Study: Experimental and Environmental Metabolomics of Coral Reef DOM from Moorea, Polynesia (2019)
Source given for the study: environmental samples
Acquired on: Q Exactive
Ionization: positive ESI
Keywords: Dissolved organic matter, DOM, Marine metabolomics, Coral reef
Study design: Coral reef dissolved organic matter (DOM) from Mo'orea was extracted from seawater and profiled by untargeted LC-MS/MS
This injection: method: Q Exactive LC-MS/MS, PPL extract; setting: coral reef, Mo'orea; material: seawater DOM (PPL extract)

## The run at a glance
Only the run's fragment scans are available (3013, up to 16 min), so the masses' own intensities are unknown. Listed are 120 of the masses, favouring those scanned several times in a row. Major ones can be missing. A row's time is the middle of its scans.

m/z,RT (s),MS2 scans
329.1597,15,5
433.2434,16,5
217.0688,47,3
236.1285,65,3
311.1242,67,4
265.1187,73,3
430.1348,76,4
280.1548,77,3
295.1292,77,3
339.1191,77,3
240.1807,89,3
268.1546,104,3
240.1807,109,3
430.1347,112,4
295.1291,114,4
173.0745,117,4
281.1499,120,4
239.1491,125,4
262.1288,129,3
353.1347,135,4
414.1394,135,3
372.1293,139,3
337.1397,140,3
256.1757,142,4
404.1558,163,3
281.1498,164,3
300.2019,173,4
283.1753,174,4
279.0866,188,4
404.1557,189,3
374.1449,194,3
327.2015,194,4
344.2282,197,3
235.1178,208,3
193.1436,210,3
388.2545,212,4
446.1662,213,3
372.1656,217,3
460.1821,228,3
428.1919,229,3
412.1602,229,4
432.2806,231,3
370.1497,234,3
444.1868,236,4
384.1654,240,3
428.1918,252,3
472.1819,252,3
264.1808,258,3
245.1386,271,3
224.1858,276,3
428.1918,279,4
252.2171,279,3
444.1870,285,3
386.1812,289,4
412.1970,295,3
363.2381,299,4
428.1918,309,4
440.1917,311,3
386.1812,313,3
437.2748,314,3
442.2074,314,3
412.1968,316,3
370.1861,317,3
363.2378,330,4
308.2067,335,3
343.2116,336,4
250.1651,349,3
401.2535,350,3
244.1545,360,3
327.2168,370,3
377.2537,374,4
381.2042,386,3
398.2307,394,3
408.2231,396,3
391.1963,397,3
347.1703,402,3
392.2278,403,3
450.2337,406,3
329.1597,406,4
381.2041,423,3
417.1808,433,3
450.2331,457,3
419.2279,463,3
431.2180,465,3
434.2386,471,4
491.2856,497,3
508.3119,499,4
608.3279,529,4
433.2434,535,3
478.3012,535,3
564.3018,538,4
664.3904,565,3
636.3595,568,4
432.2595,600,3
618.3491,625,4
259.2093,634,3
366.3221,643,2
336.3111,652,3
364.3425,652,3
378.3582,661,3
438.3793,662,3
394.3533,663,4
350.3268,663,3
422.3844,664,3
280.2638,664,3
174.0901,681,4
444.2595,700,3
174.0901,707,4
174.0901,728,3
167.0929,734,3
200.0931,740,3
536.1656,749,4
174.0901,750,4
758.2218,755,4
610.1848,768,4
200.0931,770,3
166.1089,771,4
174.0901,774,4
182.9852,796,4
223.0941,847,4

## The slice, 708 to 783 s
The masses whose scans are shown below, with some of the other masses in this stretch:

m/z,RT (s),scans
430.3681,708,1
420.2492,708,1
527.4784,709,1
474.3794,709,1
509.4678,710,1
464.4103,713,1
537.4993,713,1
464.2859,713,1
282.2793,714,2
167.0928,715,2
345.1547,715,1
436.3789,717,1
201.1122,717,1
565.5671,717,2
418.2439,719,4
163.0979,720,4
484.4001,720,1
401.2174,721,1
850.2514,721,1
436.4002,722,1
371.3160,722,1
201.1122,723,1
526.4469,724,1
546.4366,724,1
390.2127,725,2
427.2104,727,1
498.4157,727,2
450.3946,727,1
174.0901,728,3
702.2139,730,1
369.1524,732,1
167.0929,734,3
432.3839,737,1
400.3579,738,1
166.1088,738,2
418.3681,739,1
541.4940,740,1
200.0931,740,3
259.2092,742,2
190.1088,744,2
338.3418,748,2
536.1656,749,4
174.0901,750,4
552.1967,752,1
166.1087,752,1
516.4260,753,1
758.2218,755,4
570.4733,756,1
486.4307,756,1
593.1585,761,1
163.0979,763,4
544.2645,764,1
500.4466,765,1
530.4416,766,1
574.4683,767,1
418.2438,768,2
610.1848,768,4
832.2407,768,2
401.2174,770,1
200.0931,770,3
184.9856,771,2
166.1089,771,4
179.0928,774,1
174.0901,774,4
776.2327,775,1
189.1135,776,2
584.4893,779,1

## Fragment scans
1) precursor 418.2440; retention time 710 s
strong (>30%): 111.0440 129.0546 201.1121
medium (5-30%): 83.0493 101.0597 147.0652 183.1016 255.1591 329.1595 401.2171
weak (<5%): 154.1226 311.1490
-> C20H32O8, [M+NH4]+: (AA-BD)2 cylic or an isomer (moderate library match). O=C1CCCCC(=O)OCCCCOC(=O)CCCCC(=O)OCCCCO1.
Fragment ions: 401.2171: C20H33O8+ (NH3 lost); 255.1591: C14H23O4+; 201.1121: C10H17O4+; 183.1016: C10H15O3+; 111.0440: C6H7O2+; 101.0597: C5H9O2+; 83.0493: C5H7O+

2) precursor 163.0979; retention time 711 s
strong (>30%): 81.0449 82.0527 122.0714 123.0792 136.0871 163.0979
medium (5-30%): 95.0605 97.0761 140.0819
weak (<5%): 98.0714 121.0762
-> Ion formula C8H11N4+; adduct and structure open.
Fragment ions: 163.0979: C8H11N4+ precursor; 136.0871: C7H10N3+ (HCN lost); 123.0792: C6H9N3+•; 122.0714: C6H8N3+ (C2H3N lost); 97.0761: C5H9N2+ (C3H2N2 lost); 95.0605: C5H7N2+ (C3H4N2 lost); 81.0449: C4H5N2+ (C4H6N2 lost)

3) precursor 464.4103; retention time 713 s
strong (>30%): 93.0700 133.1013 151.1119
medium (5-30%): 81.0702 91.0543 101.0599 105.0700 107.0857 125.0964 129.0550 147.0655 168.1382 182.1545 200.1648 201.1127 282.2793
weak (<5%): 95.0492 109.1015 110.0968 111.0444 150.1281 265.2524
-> Ion C29H54NO3+, likely [M+H]+ of C29H53NO3; structure open.
Fragment ions: 282.2793: C18H36NO+; 265.2524: C18H33O+; 200.1648: C11H22NO2+; 182.1545: C11H20NO+; 168.1382: C10H18NO+; 151.1119: C10H15O+; 133.1013: C10H13+; 125.0964: C8H13O+; 107.0857: C8H11+; 105.0700: C8H9+; 101.0599: C5H9O2+; 93.0700: C7H9+; 91.0543: C7H7+; 81.0702: C6H9+

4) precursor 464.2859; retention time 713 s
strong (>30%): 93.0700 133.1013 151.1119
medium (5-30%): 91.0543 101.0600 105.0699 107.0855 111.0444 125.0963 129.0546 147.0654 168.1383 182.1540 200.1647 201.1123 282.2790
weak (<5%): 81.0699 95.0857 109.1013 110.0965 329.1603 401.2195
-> Ion C22H42NO9+, likely [M+NH4]+ of C22H38O9; structure open.
Fragment ions: 282.2790: C18H36NO+; 201.1123: C10H17O4+; 200.1647: C11H22NO2+; 182.1540: C11H20NO+; 168.1383: C10H18NO+; 151.1119: C10H15O+; 133.1013: C10H13+; 125.0963: C8H13O+; 111.0444: C6H7O2+; 107.0855: C8H11+; 105.0699: C8H9+; 101.0600: C5H9O2+; 93.0700: C7H9+; 91.0543: C7H7+

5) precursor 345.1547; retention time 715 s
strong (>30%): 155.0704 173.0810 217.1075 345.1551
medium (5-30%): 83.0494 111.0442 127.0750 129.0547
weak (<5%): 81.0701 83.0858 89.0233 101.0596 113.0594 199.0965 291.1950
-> Ion formula C16H25O8+; adduct and structure open.
Fragment ions: 345.1551: C16H25O8+ precursor; 217.1075: C10H17O5+; 173.0810: C8H13O4+; 155.0704: C8H11O3+; 127.0750: C7H11O2+; 111.0442: C6H7O2+; 101.0596: C5H9O2+; 83.0494: C5H7O+

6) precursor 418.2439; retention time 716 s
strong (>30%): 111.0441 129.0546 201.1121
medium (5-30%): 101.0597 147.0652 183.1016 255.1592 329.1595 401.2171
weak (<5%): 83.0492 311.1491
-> Formula C20H32O8, ion [M+NH4]+. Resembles (AA-BD)2 cylic (O1CCCCOC(=O)CCCCC(=O)OCCCCOC(=O)CCCCC1=O) but not peak for peak; possibly an isomer.
Fragment ions: 401.2171: C20H33O8+ (NH3 lost); 255.1592: C14H23O4+; 201.1121: C10H17O4+; 183.1016: C10H15O3+; 111.0441: C6H7O2+; 101.0597: C5H9O2+; 83.0492: C5H7O+

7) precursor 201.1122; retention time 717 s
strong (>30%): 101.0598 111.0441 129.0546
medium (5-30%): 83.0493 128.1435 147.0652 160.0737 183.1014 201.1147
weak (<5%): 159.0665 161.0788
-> Ion formula C10H17O4+; adduct and structure open. Possibly formed in the source.
Fragment ions: 201.1147: C10H17O4+ precursor; 183.1014: C10H15O3+ (H2O lost); 111.0441: C6H7O2+ (C4H10O2 lost); 101.0598: C5H9O2+; 83.0493: C5H7O+

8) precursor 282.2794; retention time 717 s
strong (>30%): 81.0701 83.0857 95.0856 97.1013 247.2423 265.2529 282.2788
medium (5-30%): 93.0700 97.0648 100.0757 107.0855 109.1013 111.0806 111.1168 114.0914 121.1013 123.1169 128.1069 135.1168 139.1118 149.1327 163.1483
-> Ion formula C18H36NO+; adduct and structure open. Class: Fatty Acyls. Possibly formed in the source.
Fragment ions: 282.2788: C18H36NO+ precursor; 265.2529: C18H33O+ (NH3 lost); 247.2423: C18H31+ (H2O + NH3 lost); 149.1327: C11H17+; 139.1118: C9H15O+; 135.1168: C10H15+; 128.1069: C7H14NO+; 123.1169: C9H15+; 121.1013: C9H13+; 114.0914: C6H12NO+; 111.1168: C8H15+; 111.0806: C7H11O+; 109.1013: C8H13+; 107.0855: C8H11+; 100.0757: C5H10NO+; 97.1013: C7H13+; 97.0648: C6H9O+; 95.0856: C7H11+; 93.0700: C7H9+; 83.0857: C6H11+; 81.0701: C6H9+

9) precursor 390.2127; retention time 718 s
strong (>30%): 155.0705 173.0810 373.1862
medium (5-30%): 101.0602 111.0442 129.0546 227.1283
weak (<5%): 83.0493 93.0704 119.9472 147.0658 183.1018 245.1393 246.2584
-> Ion C18H32NO8+, likely [M+NH4]+ of C18H28O8; structure open. Class: Carboxylic acids and derivatives.
Fragment ions: 373.1862: C18H29O8+ (NH3 lost); 227.1283: C12H19O4+; 173.0810: C8H13O4+; 155.0705: C8H11O3+; 111.0442: C6H7O2+; 101.0602: C5H9O2+
Structure candidates for C18H28O8 [M+NH4]+, most likely first: O=C1CCCCC(=O)OCCOC(=O)CCCCC(=O)OCCCCO1 (in silico), p=11%; something else, p=89%

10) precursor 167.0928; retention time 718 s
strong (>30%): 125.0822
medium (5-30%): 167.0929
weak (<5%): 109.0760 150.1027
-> Ion C7H11N4O+, likely [M+H]+ of C7H10N4O; structure open. Class: Organonitrogen compounds.
Fragment ions: 167.0929: C7H11N4O+ precursor; 125.0822: C5H9N4+ (C2H2O lost)
Structure candidates for C7H10N4O [M+H]+, most likely first: CC(=O)Nc1nc(C)nc(C)n1 (in silico), p=6%; CC(=O)Nc1nnc(C)c(C)n1 (in silico), p=5%; N-[6-(methylamino)pyrimidin-4-yl]acetamide, CNc1cc(NC(C)=O)ncn1, p=4%; something else, p=85%

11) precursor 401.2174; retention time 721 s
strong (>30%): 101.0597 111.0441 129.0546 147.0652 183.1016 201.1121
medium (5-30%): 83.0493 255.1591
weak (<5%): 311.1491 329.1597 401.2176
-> Ion formula C20H33O8+; adduct and structure open. Class: Carboxylic acids and derivatives.
Fragment ions: 401.2176: C20H33O8+ precursor; 255.1591: C14H23O4+; 201.1121: C10H17O4+; 183.1016: C10H15O3+; 111.0441: C6H7O2+; 101.0597: C5H9O2+; 83.0493: C5H7O+

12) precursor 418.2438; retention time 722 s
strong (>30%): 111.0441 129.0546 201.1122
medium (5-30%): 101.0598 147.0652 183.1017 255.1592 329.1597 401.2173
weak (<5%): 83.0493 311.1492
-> Tentative: (AA-BD)2 cylic (C20H32O8, [M+NH4]+), O=C1CCCCC(=O)OCCCCOC(=O)CCCCC(=O)OCCCCO1, or a close isomer.
Fragment ions: 401.2173: C20H33O8+ (NH3 lost); 255.1592: C14H23O4+; 201.1122: C10H17O4+; 183.1017: C10H15O3+; 111.0441: C6H7O2+; 101.0598: C5H9O2+; 83.0493: C5H7O+

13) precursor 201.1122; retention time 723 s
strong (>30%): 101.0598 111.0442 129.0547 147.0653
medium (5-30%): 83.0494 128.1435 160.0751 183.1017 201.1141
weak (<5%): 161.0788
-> Ion formula C10H17O4+; adduct and structure open.
Fragment ions: 201.1141: C10H17O4+ precursor; 183.1017: C10H15O3+ (H2O lost); 111.0442: C6H7O2+ (C4H10O2 lost); 101.0598: C5H9O2+; 83.0494: C5H7O+

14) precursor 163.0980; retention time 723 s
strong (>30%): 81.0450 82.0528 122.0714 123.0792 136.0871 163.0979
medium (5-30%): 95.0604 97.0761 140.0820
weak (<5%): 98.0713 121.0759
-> Ion formula C8H11N4+; adduct and structure open.
Fragment ions: 163.0979: C8H11N4+ precursor; 136.0871: C7H10N3+ (HCN lost); 123.0792: C6H9N3+•; 122.0714: C6H8N3+ (C2H3N lost); 97.0761: C5H9N2+ (C3H2N2 lost); 95.0604: C5H7N2+ (C3H4N2 lost); 81.0450: C4H5N2+ (C4H6N2 lost)

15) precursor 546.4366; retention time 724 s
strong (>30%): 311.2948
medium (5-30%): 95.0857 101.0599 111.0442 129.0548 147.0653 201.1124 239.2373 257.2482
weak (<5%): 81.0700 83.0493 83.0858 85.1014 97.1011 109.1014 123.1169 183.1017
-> Ion formula C30H60NO7+; adduct and structure open.
Fragment ions: 311.2948: C20H39O2+; 257.2482: C16H33O2+; 239.2373: C16H31O+; 201.1124: C10H17O4+; 111.0442: C6H7O2+; 101.0599: C5H9O2+; 95.0857: C7H11+; 85.1014: C6H13+; 83.0858: C6H11+

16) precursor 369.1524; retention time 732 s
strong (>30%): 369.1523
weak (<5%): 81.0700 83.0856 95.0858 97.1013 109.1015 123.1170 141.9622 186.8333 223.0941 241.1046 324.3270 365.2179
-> [M+Na]+ of C16H26O8; best candidate, uncertain: 6-[4-(5-carboxypentanoyloxy)butoxy]-6-oxohexanoic acid, O=C(O)CCCCC(=O)OCCCCOC(=O)CCCCC(=O)O. Class: Carboxylic acids and derivatives. Another ion of the same compound would help confirm this.
Fragment ions: 369.1523: C16H26NaO8+ precursor; 241.1046: C10H18NaO5+; 223.0941: C10H16NaO4+; 123.1170: C9H15+; 109.1015: C8H13+; 97.1013: C7H13+; 95.0858: C7H11+; 83.0856: C6H11+; 81.0700: C6H9+

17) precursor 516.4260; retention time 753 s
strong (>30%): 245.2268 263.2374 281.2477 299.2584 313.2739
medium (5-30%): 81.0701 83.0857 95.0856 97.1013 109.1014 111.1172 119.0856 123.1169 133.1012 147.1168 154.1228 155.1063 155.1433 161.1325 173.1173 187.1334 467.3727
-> Ion formula C29H58NO6+; adduct and structure open.
Fragment ions: 467.3727: C28H51O5+; 313.2739: C19H37O3+; 299.2584: C18H35O3+; 281.2477: C18H33O2+; 263.2374: C18H31O+; 245.2268: C18H29+; 187.1334: C10H19O3+; 173.1173: C9H17O3+; 161.1325: C12H17+; 155.1433: C10H19O+; 155.1063: C9H15O2+; 154.1228: C9H16NO+; 147.1168: C11H15+; 133.1012: C10H13+; 123.1169: C9H15+; 119.0856: C9H11+; 111.1172: C8H15+; 109.1014: C8H13+; 97.1013: C7H13+; 95.0856: C7H11+; 83.0857: C6H11+; 81.0701: C6H9+

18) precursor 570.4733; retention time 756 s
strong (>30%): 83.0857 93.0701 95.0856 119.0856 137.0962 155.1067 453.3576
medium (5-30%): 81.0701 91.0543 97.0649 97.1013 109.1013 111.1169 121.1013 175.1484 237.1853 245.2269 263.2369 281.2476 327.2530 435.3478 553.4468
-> Ion C33H64NO6+, likely [M+NH4]+ of C33H60O6; structure open.
Fragment ions: 553.4468: C33H61O6+ (NH3 lost); 453.3576: C27H49O5+; 327.2530: C19H35O4+; 281.2476: C18H33O2+; 263.2369: C18H31O+; 245.2269: C18H29+; 237.1853: C15H25O2+; 175.1484: C13H19+; 155.1067: C9H15O2+; 137.0962: C9H13O+; 121.1013: C9H13+; 119.0856: C9H11+; 111.1169: C8H15+; 109.1013: C8H13+; 97.1013: C7H13+; 97.0649: C6H9O+; 95.0856: C7H11+; 93.0701: C7H9+; 91.0543: C7H7+; 83.0857: C6H11+; 81.0701: C6H9+

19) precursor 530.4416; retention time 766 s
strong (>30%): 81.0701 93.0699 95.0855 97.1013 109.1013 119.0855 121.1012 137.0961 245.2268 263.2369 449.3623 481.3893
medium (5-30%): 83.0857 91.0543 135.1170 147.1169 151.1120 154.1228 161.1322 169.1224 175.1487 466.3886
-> Best ion formula, uncertain: C30H60NO6+.
Fragment ions: 481.3893: C29H53O5+; 466.3886: C28H52NO4+; 449.3623: C28H49O4+; 263.2369: C18H31O+; 245.2268: C18H29+; 175.1487: C13H19+; 169.1224: C10H17O2+; 161.1322: C12H17+; 154.1228: C9H16NO+; 151.1120: C10H15O+; 147.1169: C11H15+; 137.0961: C9H13O+; 135.1170: C10H15+; 121.1012: C9H13+; 119.0855: C9H11+; 109.1013: C8H13+; 97.1013: C7H13+; 95.0855: C7H11+; 93.0699: C7H9+; 91.0543: C7H7+; 83.0857: C6H11+; 81.0701: C6H9+

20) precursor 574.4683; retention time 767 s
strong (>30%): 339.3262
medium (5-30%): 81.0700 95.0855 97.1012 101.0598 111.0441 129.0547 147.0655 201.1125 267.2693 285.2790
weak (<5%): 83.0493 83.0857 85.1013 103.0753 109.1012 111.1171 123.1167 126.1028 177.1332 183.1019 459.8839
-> Ion formula C32H64NO7+; adduct and structure open. Class: Fatty Acyls.
Fragment ions: 339.3262: C22H43O2+; 285.2790: C18H37O2+; 267.2693: C18H35O+; 201.1125: C10H17O4+; 111.0441: C6H7O2+; 109.1012: C8H13+; 101.0598: C5H9O2+; 97.1012: C7H13+; 95.0855: C7H11+; 83.0857: C6H11+; 83.0493: C5H7O+; 81.0700: C6H9+

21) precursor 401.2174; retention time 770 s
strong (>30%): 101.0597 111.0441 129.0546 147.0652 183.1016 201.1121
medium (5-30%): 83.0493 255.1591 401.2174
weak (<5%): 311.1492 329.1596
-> Ion formula C20H33O8+; adduct and structure open.
Fragment ions: 401.2174: C20H33O8+ precursor; 255.1591: C14H23O4+; 201.1121: C10H17O4+; 183.1016: C10H15O3+; 111.0441: C6H7O2+; 101.0597: C5H9O2+; 83.0493: C5H7O+

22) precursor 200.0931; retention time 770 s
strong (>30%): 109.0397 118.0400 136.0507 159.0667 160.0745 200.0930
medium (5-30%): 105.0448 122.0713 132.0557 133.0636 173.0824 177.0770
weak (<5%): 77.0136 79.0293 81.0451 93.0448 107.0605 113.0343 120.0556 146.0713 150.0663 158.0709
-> Ion formula C10H10N5+; adduct and structure open.
Fragment ions: 200.0930: C10H10N5+ precursor; 173.0824: C9H9N4+ (HCN lost); 160.0745: C8H8N4+•; 159.0667: C8H7N4+ (C2H3N lost); 133.0636: C7H7N3+•; 132.0557: C7H6N3+ (C3H4N2 lost); 122.0713: C6H8N3+ (C4H2N2 lost); 120.0556: C6H6N3+ (C4H4N2 lost); 118.0400: C6H4N3+ (C4H6N2 lost); 105.0448: C6H5N2+ (C4H5N3 lost)

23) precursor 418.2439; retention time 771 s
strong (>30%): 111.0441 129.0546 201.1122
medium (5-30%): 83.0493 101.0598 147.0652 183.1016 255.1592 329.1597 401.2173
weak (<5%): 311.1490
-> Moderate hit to (AA-BD)2 cylic, O=C1CCCCC(=O)OCCCCOC(=O)CCCCC(=O)OCCCCO1; C20H32O8 as [M+NH4]+. The formula is firmer than the structure.
Fragment ions: 401.2173: C20H33O8+ (NH3 lost); 255.1592: C14H23O4+; 201.1122: C10H17O4+; 183.1016: C10H15O3+; 111.0441: C6H7O2+; 101.0598: C5H9O2+; 83.0493: C5H7O+

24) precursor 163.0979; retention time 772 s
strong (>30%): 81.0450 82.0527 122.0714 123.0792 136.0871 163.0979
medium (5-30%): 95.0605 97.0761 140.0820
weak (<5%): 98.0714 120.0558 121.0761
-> Ion formula C8H11N4+; adduct and structure open.
Fragment ions: 163.0979: C8H11N4+ precursor; 136.0871: C7H10N3+ (HCN lost); 123.0792: C6H9N3+•; 122.0714: C6H8N3+ (C2H3N lost); 121.0761: C7H9N2+ (CH2N2 lost); 97.0761: C5H9N2+ (C3H2N2 lost); 95.0605: C5H7N2+ (C3H4N2 lost); 81.0450: C4H5N2+ (C4H6N2 lost)

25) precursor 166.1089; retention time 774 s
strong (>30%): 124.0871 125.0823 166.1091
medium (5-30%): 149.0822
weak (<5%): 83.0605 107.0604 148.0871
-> Ion formula C7H12N5+; adduct and structure open.
Fragment ions: 166.1091: C7H12N5+ precursor; 149.0822: C7H9N4+ (NH3 lost); 125.0823: C5H9N4+ (C2H3N lost); 124.0871: C6H10N3+ (CH2N2 lost)

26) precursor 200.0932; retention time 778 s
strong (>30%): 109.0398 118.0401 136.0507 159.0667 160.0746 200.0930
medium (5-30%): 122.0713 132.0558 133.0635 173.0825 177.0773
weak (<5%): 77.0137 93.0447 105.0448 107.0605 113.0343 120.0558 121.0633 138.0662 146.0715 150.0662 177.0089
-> Ion formula C10H10N5+; adduct and structure open.
Fragment ions: 200.0930: C10H10N5+ precursor; 173.0825: C9H9N4+ (HCN lost); 160.0746: C8H8N4+•; 159.0667: C8H7N4+ (C2H3N lost); 133.0635: C7H7N3+•; 132.0558: C7H6N3+ (C3H4N2 lost); 122.0713: C6H8N3+ (C4H2N2 lost); 120.0558: C6H6N3+ (C4H4N2 lost); 118.0401: C6H4N3+ (C4H6N2 lost); 105.0448: C6H5N2+ (C4H5N3 lost)

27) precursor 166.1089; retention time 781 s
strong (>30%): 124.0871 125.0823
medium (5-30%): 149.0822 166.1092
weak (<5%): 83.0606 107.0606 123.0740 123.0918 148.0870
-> Ion formula C7H12N5+; adduct and structure open.
Fragment ions: 166.1092: C7H12N5+ precursor; 149.0822: C7H9N4+ (NH3 lost); 125.0823: C5H9N4+ (C2H3N lost); 124.0871: C6H10N3+ (CH2N2 lost)

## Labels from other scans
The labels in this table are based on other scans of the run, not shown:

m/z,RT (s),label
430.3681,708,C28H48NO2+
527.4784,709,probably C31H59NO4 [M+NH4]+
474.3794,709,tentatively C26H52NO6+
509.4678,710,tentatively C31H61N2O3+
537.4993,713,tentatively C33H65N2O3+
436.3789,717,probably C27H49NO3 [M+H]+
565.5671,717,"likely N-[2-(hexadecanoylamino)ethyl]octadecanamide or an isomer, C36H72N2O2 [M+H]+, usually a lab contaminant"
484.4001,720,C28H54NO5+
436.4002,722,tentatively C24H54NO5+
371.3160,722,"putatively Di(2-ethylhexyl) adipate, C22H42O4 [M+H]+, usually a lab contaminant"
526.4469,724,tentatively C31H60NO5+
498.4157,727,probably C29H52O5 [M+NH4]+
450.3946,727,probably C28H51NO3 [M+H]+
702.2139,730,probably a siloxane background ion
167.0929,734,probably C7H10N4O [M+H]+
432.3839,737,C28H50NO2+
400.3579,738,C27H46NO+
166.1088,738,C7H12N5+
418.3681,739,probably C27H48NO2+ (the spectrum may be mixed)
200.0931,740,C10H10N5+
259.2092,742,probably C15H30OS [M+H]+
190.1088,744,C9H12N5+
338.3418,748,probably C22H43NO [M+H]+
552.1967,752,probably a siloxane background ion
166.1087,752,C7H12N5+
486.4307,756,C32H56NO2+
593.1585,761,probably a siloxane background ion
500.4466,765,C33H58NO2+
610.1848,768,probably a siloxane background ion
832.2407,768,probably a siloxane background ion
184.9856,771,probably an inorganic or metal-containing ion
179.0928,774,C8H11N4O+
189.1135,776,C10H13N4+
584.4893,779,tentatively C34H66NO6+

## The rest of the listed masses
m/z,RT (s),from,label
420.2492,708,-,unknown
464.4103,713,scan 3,probably C29H53NO3 [M+H]+
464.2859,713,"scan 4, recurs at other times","probably C22H38O9 [M+NH4]+ (perhaps background, or a peak's tail)"
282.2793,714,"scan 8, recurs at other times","C18H36NO+ (perhaps background, or a peak's tail)"
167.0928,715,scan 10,probably C7H10N4O [M+H]+
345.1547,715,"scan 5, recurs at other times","C16H25O8+ (perhaps background, or a peak's tail)"
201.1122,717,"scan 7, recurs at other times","C10H17O4+ (perhaps background, or a peak's tail)"
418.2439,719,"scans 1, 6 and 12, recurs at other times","tentatively (AA-BD)2 cylic or an isomer, C20H32O8 [M+NH4]+, usually a lab contaminant (perhaps background, or a peak's tail)"
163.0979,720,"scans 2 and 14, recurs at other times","C8H11N4+ (perhaps background, or a peak's tail)"
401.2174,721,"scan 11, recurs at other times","C20H33O8+ (perhaps background, or a peak's tail)"
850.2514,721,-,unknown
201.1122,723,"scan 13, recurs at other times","C10H17O4+ (perhaps background, or a peak's tail)"
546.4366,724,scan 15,C30H60NO7+
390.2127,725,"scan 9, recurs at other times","probably C18H28O8 [M+NH4]+ (perhaps background, or a peak's tail)"
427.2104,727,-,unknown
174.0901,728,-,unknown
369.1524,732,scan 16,"tentatively 6-[4-(5-carboxypentanoyloxy)butoxy]-6-oxohexanoic acid, C16H26O8 [M+Na]+, usually a lab contaminant"
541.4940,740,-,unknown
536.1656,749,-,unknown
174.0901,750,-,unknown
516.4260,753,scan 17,C29H58NO6+
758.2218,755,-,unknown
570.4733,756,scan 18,probably C33H60O6 [M+NH4]+
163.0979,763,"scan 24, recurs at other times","C8H11N4+ (perhaps background, or a peak's tail)"
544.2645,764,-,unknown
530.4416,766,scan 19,tentatively C30H60NO6+
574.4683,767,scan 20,C32H64NO7+
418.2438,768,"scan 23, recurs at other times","tentatively (AA-BD)2 cylic or an isomer, C20H32O8 [M+NH4]+, usually a lab contaminant (perhaps background, or a peak's tail)"
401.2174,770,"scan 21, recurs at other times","C20H33O8+ (perhaps background, or a peak's tail)"
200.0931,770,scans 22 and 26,C10H10N5+
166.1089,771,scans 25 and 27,C7H12N5+
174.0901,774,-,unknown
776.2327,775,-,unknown